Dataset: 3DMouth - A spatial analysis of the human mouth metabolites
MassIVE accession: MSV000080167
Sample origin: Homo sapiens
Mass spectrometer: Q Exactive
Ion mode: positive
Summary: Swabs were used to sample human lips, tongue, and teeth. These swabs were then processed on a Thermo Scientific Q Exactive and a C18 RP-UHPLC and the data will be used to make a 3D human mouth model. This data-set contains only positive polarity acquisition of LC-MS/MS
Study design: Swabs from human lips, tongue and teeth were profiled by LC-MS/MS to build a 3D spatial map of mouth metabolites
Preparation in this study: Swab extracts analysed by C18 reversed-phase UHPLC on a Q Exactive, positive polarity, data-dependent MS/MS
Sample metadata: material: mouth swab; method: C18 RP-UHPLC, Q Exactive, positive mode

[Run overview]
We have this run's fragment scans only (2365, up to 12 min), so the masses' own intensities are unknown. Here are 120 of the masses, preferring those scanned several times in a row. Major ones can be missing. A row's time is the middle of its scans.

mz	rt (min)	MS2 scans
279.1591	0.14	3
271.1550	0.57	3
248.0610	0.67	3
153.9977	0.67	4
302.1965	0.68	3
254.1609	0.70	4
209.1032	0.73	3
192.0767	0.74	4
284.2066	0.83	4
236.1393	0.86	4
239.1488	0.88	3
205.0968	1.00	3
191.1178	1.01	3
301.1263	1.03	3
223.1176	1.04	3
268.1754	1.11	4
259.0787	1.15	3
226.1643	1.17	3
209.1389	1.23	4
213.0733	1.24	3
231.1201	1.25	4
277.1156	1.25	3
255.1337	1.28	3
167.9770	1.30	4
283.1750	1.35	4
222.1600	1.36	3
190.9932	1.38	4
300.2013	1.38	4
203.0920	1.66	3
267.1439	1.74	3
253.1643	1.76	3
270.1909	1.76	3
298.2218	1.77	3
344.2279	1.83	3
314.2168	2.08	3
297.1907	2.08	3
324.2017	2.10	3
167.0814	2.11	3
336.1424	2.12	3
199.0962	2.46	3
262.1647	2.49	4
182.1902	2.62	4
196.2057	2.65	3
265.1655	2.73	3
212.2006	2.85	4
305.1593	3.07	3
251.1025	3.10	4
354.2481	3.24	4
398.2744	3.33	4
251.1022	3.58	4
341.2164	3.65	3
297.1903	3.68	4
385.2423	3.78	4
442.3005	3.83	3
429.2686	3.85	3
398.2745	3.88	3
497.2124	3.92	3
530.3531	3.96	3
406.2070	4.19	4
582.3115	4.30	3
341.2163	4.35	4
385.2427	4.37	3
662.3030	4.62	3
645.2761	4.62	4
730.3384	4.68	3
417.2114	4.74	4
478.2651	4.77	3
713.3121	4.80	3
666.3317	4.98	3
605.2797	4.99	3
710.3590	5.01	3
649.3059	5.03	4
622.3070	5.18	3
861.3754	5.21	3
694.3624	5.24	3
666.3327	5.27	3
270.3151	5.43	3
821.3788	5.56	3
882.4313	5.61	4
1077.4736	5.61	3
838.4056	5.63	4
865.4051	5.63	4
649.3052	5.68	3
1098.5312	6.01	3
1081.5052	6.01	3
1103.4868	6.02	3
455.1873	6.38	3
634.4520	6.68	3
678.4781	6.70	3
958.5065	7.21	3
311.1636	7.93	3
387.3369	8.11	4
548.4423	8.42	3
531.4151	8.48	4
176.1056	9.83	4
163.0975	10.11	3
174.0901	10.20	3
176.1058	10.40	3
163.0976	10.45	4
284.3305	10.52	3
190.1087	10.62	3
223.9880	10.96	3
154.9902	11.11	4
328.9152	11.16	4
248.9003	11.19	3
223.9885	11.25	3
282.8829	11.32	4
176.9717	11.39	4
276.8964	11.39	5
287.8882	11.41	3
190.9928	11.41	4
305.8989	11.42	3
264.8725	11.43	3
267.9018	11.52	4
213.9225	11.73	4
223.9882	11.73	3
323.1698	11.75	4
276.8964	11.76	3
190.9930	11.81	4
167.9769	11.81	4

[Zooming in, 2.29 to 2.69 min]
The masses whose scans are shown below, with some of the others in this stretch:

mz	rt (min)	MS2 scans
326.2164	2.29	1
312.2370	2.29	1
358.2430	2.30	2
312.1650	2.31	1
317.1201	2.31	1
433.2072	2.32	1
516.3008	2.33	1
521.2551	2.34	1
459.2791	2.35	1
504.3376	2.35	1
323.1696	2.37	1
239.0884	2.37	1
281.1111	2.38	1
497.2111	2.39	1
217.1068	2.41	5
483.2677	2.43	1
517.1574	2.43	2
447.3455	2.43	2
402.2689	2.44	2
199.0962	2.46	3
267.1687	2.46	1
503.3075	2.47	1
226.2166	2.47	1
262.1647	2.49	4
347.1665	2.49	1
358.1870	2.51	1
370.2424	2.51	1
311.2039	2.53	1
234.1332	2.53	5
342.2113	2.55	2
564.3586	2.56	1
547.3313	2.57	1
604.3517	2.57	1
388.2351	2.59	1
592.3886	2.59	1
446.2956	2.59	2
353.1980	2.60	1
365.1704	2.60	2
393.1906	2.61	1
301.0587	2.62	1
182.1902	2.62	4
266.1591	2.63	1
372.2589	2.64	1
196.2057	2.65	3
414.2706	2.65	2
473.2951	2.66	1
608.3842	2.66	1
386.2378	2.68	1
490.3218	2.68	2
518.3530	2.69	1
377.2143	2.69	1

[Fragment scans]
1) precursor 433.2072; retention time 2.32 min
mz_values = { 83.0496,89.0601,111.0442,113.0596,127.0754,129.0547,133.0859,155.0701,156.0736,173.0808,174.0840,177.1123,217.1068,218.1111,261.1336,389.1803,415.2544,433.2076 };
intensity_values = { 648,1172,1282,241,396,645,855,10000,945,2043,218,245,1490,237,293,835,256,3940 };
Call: Tentatively 1,4,7,14,17,20-hexaoxacyclohexacosane-8,13,21,26-tetrone, O=C1CCCCC(=O)OCCOCCOC(=O)CCCCC(=O)OCCOCCO1 (C20H32O10, [M+H]+). Class: Carboxylic acids and derivatives.
Possible structures for C20H32O10 [M+H]+ (probability):
  1,4,7,14,17,20-hexaoxacyclohexacosane-8,13,21,26-tetrone, O=C1CCCCC(=O)OCCOCCOC(=O)CCCCC(=O)OCCOCCO1 66%
  something else 34%
Peak assignments:
  m/z 433.2076 C20H33O10+ precursor
  m/z 389.1803 C18H29O9+ (C2H4O lost)
  m/z 217.1068 C10H17O5+
  m/z 173.0808 C8H13O4+
  m/z 129.0547 C6H9O3+
  m/z 111.0442 C6H7O2+
  m/z 89.0601 C4H9O2+
  m/z 83.0496 C5H7O+

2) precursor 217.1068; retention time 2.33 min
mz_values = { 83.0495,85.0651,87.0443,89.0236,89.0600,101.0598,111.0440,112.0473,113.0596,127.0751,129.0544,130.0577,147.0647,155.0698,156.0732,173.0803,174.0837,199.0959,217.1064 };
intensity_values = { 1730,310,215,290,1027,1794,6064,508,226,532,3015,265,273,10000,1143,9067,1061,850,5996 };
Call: The ion is C10H17O5+.
Peak assignments:
  m/z 217.1064 C10H17O5+ precursor
  m/z 199.0959 C10H15O4+ (H2O lost)
  m/z 173.0803 C8H13O4+ (C2H4O lost)
  m/z 129.0544 C6H9O3+ (C4H8O2 lost)
  m/z 127.0751 C7H11O2+ (C3H6O3 lost)
  m/z 111.0440 C6H7O2+
  m/z 101.0598 C5H9O2+
  m/z 89.0600 C4H9O2+
  m/z 83.0495 C5H7O+

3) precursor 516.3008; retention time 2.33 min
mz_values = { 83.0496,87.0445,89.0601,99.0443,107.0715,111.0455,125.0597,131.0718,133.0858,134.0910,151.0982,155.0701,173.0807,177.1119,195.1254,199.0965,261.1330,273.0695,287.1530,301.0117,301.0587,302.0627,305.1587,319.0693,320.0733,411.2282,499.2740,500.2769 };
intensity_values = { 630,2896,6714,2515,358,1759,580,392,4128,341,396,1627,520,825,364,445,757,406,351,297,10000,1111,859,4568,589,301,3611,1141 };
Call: C22H46NO12+; most likely C22H42O12 as [M+NH4]+. No structure assigned.
Possible structures for C22H42O12 [M+NH4]+ (probability):
  OCCOCCOCCOCCOC1COC2C(OCCOCCOCCOCCO)COC12 18%
  O=C(CCCCC(=O)OCCOCCOCCOCCO)OCCOCCOCCOCCO 5%
  something else 77%
Peak assignments:
  m/z 499.2740 C22H43O12+ (NH3 lost)
  m/z 261.1330 C12H21O6+
  m/z 199.0965 C10H15O4+
  m/z 177.1119 C8H17O4+
  m/z 173.0807 C8H13O4+
  m/z 125.0597 C7H9O2+
  m/z 99.0443 C5H7O2+
  m/z 89.0601 C4H9O2+
  m/z 87.0445 C4H7O2+
  m/z 83.0496 C5H7O+

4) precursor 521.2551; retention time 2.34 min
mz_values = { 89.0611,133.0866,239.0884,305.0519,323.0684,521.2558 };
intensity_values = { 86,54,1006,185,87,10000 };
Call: Elutes with scan 3, and the two masses fit one molecule, C22H42O12, as [M+NH4]+ there and [M+Na]+ here. That would make the ion C22H42NaO12+.
Peak assignments:
  m/z 521.2558 C22H42NaO12+ precursor
  m/z 239.0884 C10H16NaO5+

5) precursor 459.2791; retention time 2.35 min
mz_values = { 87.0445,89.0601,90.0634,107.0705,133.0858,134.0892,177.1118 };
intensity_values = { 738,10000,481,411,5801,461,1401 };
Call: Tentative: decaethylene glycol (C20H42O11, [M+H]+), OCCOCCOCCOCCOCCOCCOCCOCCOCCOCCO, or a close isomer. (Organic oxygen compounds > Organooxygen compounds).
Peak assignments:
  m/z 177.1118 C8H17O4+
  m/z 107.0705 C4H11O3+
  m/z 89.0601 C4H9O2+
  m/z 87.0445 C4H7O2+

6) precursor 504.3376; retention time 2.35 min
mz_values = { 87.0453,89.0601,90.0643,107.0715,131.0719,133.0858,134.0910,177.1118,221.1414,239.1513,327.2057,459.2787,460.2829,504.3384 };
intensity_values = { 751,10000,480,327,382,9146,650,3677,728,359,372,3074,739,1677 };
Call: Tentatively CCOCCOCCOCCOCCOCCOCCOCCOCCOCCOCCO (C22H46O11, [M+NH4]+). Class: Organooxygen compounds.
Possible structures for C22H46O11 [M+NH4]+ (probability):
  CCOCCOCCOCCOCCOCCOCCOCCOCCOCCOCCO 64%
  OCCOCCOCCOCCOCCCCOCCOCCOCCOCCOCCO 3%
  something else 33%
Peak assignments:
  m/z 504.3384 C22H50NO11+ precursor
  m/z 459.2787 C20H43O11+ (C2H7N lost)
  m/z 177.1118 C8H17O4+
  m/z 89.0601 C4H9O2+

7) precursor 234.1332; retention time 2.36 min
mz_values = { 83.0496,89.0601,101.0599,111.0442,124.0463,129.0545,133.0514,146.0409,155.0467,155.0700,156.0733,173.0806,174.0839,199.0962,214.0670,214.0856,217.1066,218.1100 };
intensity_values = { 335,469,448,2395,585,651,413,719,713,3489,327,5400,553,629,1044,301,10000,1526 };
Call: The ion is C10H20NO5+.
Peak assignments:
  m/z 217.1066 C10H17O5+ (NH3 lost)
  m/z 199.0962 C10H15O4+ (H2O + NH3 lost)
  m/z 173.0806 C8H13O4+ (C2H7NO lost)
  m/z 129.0545 C6H9O3+
  m/z 111.0442 C6H7O2+
  m/z 101.0599 C5H9O2+
  m/z 89.0601 C4H9O2+

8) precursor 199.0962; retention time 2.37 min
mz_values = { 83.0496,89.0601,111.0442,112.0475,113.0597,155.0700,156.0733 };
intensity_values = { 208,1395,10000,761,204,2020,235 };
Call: The ion is C10H15O4+.
Peak assignments:
  m/z 111.0442 C6H7O2+ (C4H8O2 lost)
  m/z 89.0601 C4H9O2+

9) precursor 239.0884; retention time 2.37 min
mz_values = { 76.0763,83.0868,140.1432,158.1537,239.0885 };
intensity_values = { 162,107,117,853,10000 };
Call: The ion is C10H16NaO5+. This ion alone may not settle the call.

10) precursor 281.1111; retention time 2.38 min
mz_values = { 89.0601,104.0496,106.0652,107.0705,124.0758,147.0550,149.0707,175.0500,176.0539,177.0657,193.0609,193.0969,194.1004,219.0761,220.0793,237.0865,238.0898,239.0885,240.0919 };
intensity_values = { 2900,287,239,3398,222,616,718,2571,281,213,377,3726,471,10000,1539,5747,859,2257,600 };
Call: Small ions: 107.0705 C4H11O3+, 89.0601 C4H9O2+. Possible markers: 89.0601 (polyethylene glycol unit).

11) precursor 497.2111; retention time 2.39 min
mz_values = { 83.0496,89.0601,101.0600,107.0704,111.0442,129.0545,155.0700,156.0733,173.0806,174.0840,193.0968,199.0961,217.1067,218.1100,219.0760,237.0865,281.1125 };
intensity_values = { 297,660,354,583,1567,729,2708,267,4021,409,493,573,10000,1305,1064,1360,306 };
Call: Probably not a sample metabolite as such: magnesium adduct ion, MgC17H37N4O9S+.

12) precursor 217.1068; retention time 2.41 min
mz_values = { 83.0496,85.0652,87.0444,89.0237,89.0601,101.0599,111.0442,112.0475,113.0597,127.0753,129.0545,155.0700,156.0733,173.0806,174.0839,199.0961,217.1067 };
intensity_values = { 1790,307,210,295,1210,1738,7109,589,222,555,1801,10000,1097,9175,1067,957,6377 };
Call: The ion is C10H17O5+.
Peak assignments:
  m/z 217.1067 C10H17O5+ precursor
  m/z 199.0961 C10H15O4+ (H2O lost)
  m/z 173.0806 C8H13O4+ (C2H4O lost)
  m/z 129.0545 C6H9O3+ (C4H8O2 lost)
  m/z 127.0753 C7H11O2+ (C3H6O3 lost)
  m/z 111.0442 C6H7O2+
  m/z 101.0599 C5H9O2+
  m/z 89.0601 C4H9O2+
  m/z 83.0496 C5H7O+

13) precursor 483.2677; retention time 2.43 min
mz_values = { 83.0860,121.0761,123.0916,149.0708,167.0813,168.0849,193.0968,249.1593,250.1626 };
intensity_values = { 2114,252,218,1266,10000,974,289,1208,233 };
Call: Tentative formulas, best first: C28H39N2O3S+ 0.11. Small ions: 83.0860 C6H11+.

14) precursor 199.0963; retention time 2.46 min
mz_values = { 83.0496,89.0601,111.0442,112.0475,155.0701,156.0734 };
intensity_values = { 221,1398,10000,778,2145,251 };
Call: The ion is C10H15O4+.
Peak assignments:
  m/z 111.0442 C6H7O2+ (C4H8O2 lost)
  m/z 89.0601 C4H9O2+

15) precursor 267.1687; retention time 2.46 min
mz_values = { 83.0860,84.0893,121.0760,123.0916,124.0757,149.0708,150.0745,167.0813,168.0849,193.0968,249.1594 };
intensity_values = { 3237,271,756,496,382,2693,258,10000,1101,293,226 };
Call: Ion formula probably C14H23N2O3+.
Peak assignments:
  m/z 167.0813 C8H11N2O2+
  m/z 149.0708 C8H9N2O+
  m/z 123.0916 C7H11N2+
  m/z 121.0760 C7H9N2+
  m/z 83.0860 C6H11+

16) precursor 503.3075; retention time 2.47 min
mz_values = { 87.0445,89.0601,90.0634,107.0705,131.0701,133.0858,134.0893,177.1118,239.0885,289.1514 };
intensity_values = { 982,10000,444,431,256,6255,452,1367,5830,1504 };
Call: Tentatively undecaethylene glycol, OCCOCCOCCOCCOCCOCCOCCOCCOCCOCCOCCO (C22H46O12, [M+H]+). Class: Organooxygen compounds.
Possible structures for C22H46O12 [M+H]+ (probability):
  undecaethylene glycol, OCCOCCOCCOCCOCCOCCOCCOCCOCCOCCOCCO 61%
  something else 39%
Peak assignments:
  m/z 177.1118 C8H17O4+
  m/z 107.0705 C4H11O3+
  m/z 89.0601 C4H9O2+
  m/z 87.0445 C4H7O2+

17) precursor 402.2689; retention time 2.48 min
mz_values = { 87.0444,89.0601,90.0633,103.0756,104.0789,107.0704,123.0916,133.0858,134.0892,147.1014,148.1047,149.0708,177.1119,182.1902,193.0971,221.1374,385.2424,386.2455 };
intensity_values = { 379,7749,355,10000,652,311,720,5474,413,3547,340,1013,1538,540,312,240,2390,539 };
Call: Likely COCCOCCOCCOCCOCCOCCOCCOCCO (C17H36O9, [M+NH4]+). Class: Organooxygen compounds.
Possible structures for C17H36O9 [M+NH4]+ (probability):
  COCCOCCOCCOCCOCCOCCOCCOCCO 77%
  something else 23%
Peak assignments:
  m/z 385.2424 C17H37O9+ (NH3 lost)
  m/z 182.1902 C12H24N+
  m/z 177.1119 C8H17O4+
  m/z 147.1014 C7H15O3+ (*CCOCCOCCOC)
  m/z 103.0756 C5H11O2+ (*CCOCCOC)
  m/z 89.0601 C4H9O2+

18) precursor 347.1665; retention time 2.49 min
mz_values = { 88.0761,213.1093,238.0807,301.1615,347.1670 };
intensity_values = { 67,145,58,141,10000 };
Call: C14H28NaO8+; most likely C14H28O8 as [M+Na]+. No structure assigned. This ion alone may not settle the call.
Peak assignments:
  m/z 347.1670 C14H28NaO8+ precursor
  m/z 301.1615 C13H26NaO6+ (CH2O2 lost)
  m/z 213.1093 C9H18NaO4+

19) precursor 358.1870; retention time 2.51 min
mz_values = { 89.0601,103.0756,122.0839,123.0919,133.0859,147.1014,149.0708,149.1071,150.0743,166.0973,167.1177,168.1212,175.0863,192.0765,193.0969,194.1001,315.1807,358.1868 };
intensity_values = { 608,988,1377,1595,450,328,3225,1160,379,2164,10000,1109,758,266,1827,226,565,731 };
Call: C18H24N5O3+; most likely C18H23N5O3 as [M+H]+. No structure assigned.
Peak assignments:
  m/z 358.1868 C18H24N5O3+ precursor
  m/z 315.1807 C17H23N4O2+ (HNCO lost)
  m/z 193.0969 C10H13N2O2+
  m/z 175.0863 C10H11N2O+
  m/z 167.1177 C9H15N2O+
  m/z 166.0973 C8H12N3O+
  m/z 149.1071 C9H13N2+
  m/z 149.0708 C8H9N2O+
  m/z 123.0919 C7H11N2+
  m/z 122.0839 C7H10N2+•
  m/z 103.0756 C5H11O2+

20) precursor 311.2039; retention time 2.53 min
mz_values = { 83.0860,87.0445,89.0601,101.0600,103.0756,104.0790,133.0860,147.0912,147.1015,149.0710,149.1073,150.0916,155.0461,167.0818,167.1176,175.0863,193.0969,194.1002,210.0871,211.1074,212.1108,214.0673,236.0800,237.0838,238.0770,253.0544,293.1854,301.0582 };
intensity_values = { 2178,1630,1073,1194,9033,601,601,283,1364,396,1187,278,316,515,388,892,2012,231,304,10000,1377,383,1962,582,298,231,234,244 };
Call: Small ions: 103.0756 C5H11O2+, 101.0600 C5H9O2+, 89.0601 C4H9O2+, 87.0445 C4H7O2+, 83.0860 C6H11+.

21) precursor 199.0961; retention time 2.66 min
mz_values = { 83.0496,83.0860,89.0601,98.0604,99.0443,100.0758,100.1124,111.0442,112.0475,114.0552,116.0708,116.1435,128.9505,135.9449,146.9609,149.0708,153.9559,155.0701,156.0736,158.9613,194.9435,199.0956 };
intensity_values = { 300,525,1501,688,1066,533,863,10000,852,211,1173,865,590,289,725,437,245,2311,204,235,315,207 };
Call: The ion is C10H15O4+. A better scan would help confirm this.
Peak assignments:
  m/z 199.0956 C10H15O4+ precursor
  m/z 111.0442 C6H7O2+ (C4H8O2 lost)
  m/z 99.0443 C5H7O2+
  m/z 89.0601 C4H9O2+
  m/z 83.0860 C6H11+

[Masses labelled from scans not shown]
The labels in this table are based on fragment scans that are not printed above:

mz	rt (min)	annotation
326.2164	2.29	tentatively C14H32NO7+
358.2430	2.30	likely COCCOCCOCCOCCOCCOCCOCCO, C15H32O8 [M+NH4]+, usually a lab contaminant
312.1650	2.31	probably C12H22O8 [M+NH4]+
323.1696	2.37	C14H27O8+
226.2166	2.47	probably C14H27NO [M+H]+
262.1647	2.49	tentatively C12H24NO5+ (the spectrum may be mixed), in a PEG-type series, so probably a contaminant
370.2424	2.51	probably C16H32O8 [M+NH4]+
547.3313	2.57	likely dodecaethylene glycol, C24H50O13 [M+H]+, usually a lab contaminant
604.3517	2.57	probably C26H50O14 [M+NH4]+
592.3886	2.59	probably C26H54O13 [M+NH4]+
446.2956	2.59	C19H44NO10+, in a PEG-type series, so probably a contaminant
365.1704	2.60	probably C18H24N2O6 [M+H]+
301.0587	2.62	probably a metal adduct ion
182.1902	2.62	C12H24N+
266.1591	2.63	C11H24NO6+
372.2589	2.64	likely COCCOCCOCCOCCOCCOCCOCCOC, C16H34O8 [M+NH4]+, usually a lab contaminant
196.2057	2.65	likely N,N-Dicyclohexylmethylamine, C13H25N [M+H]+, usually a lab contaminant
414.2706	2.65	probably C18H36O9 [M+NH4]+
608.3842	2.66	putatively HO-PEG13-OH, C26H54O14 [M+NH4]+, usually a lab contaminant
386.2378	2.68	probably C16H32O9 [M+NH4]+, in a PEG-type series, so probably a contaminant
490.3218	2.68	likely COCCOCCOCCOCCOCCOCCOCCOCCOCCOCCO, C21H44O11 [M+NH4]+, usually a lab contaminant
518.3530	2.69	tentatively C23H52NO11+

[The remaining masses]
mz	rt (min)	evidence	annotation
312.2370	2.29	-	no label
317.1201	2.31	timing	probably [M+Na]+ of the molecule that gives 312.1650 (C12H22O8)
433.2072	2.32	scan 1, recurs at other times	tentatively 1,4,7,14,17,20-hexaoxacyclohexacosane-8,13,21,26-tetrone, C20H32O10 [M+H]+, usually a lab contaminant (perhaps background, or a peak's tail)
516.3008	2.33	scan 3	probably C22H42O12 [M+NH4]+
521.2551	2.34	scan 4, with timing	probably [M+Na]+ of the molecule that gives 516.3008 (C22H42O12)
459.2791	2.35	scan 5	tentatively decaethylene glycol or an isomer, C20H42O11 [M+H]+, usually a lab contaminant
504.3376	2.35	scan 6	tentatively CCOCCOCCOCCOCCOCCOCCOCCOCCOCCOCCO, C22H46O11 [M+NH4]+, usually a lab contaminant
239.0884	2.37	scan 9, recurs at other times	probably C10H16NaO5+ (perhaps background, or a peak's tail)
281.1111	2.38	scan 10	no label
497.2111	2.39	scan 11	probably a magnesium adduct ion
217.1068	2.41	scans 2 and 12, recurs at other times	C10H17O5+ (perhaps background, or a peak's tail)
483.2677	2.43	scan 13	no label
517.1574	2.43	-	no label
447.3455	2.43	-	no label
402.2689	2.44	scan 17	likely COCCOCCOCCOCCOCCOCCOCCOCCO, C17H36O9 [M+NH4]+, usually a lab contaminant
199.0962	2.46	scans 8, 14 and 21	C10H15O4+
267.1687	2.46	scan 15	tentatively C14H23N2O3+
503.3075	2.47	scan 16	tentatively undecaethylene glycol, C22H46O12 [M+H]+, usually a lab contaminant
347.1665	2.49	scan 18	probably C14H28O8 [M+Na]+
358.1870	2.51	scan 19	probably C18H23N5O3 [M+H]+
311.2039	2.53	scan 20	no label
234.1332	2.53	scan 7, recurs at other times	C10H20NO5+ (perhaps background, or a peak's tail)
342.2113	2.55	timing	probably [M+NH4]+ of the molecule that gives 347.1665 (C14H28O8)
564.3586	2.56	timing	probably [M+NH4]+ of the molecule that gives 547.3313 (likely dodecaethylene glycol), usually a lab contaminant
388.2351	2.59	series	probably an ethoxylated polymer, one of a series 44.026 Da apart in neutral mass
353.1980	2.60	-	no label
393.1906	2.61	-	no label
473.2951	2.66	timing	probably [M+H]+ of the molecule that gives 490.3218 (likely COCCOCCOCCOCCOCCOCCOCCOCCOCCOCCO), usually a lab contaminant
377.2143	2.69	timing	probably [M+Na]+ of the molecule that gives 372.2589 (likely COCCOCCOCCOCCOCCOCCOCCOC), usually a lab contaminant

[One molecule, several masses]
- At 2.31 min, 2 masses probably come from one molecule, C12H22O8: 312.1650 [M+NH4]+ and 317.1201 [M+Na]+.
- At 2.33 min, 2 masses probably come from one molecule, C22H42O12: 516.3008 [M+NH4]+ and 521.2551 [M+Na]+.
- At 2.49 min, 2 masses probably come from one molecule, C14H28O8: 347.1665 [M+Na]+ and 342.2113 [M+NH4]+.
- At 2.57 min, 2 masses probably come from one molecule, likely dodecaethylene glycol (C24H50O13), usually a lab contaminant: 547.3313 [M+H]+ and 564.3586 [M+NH4]+.
- At 2.64 min, 2 masses probably come from one molecule, likely COCCOCCOCCOCCOCCOCCOCCOC (C16H34O8), usually a lab contaminant: 372.2589 [M+NH4]+ and 377.2143 [M+Na]+.
- At 2.68 min, 2 masses probably come from one molecule, likely COCCOCCOCCOCCOCCOCCOCCOCCOCCOCCO (C21H44O11), usually a lab contaminant: 490.3218 [M+NH4]+ and 473.2951 [M+H]+.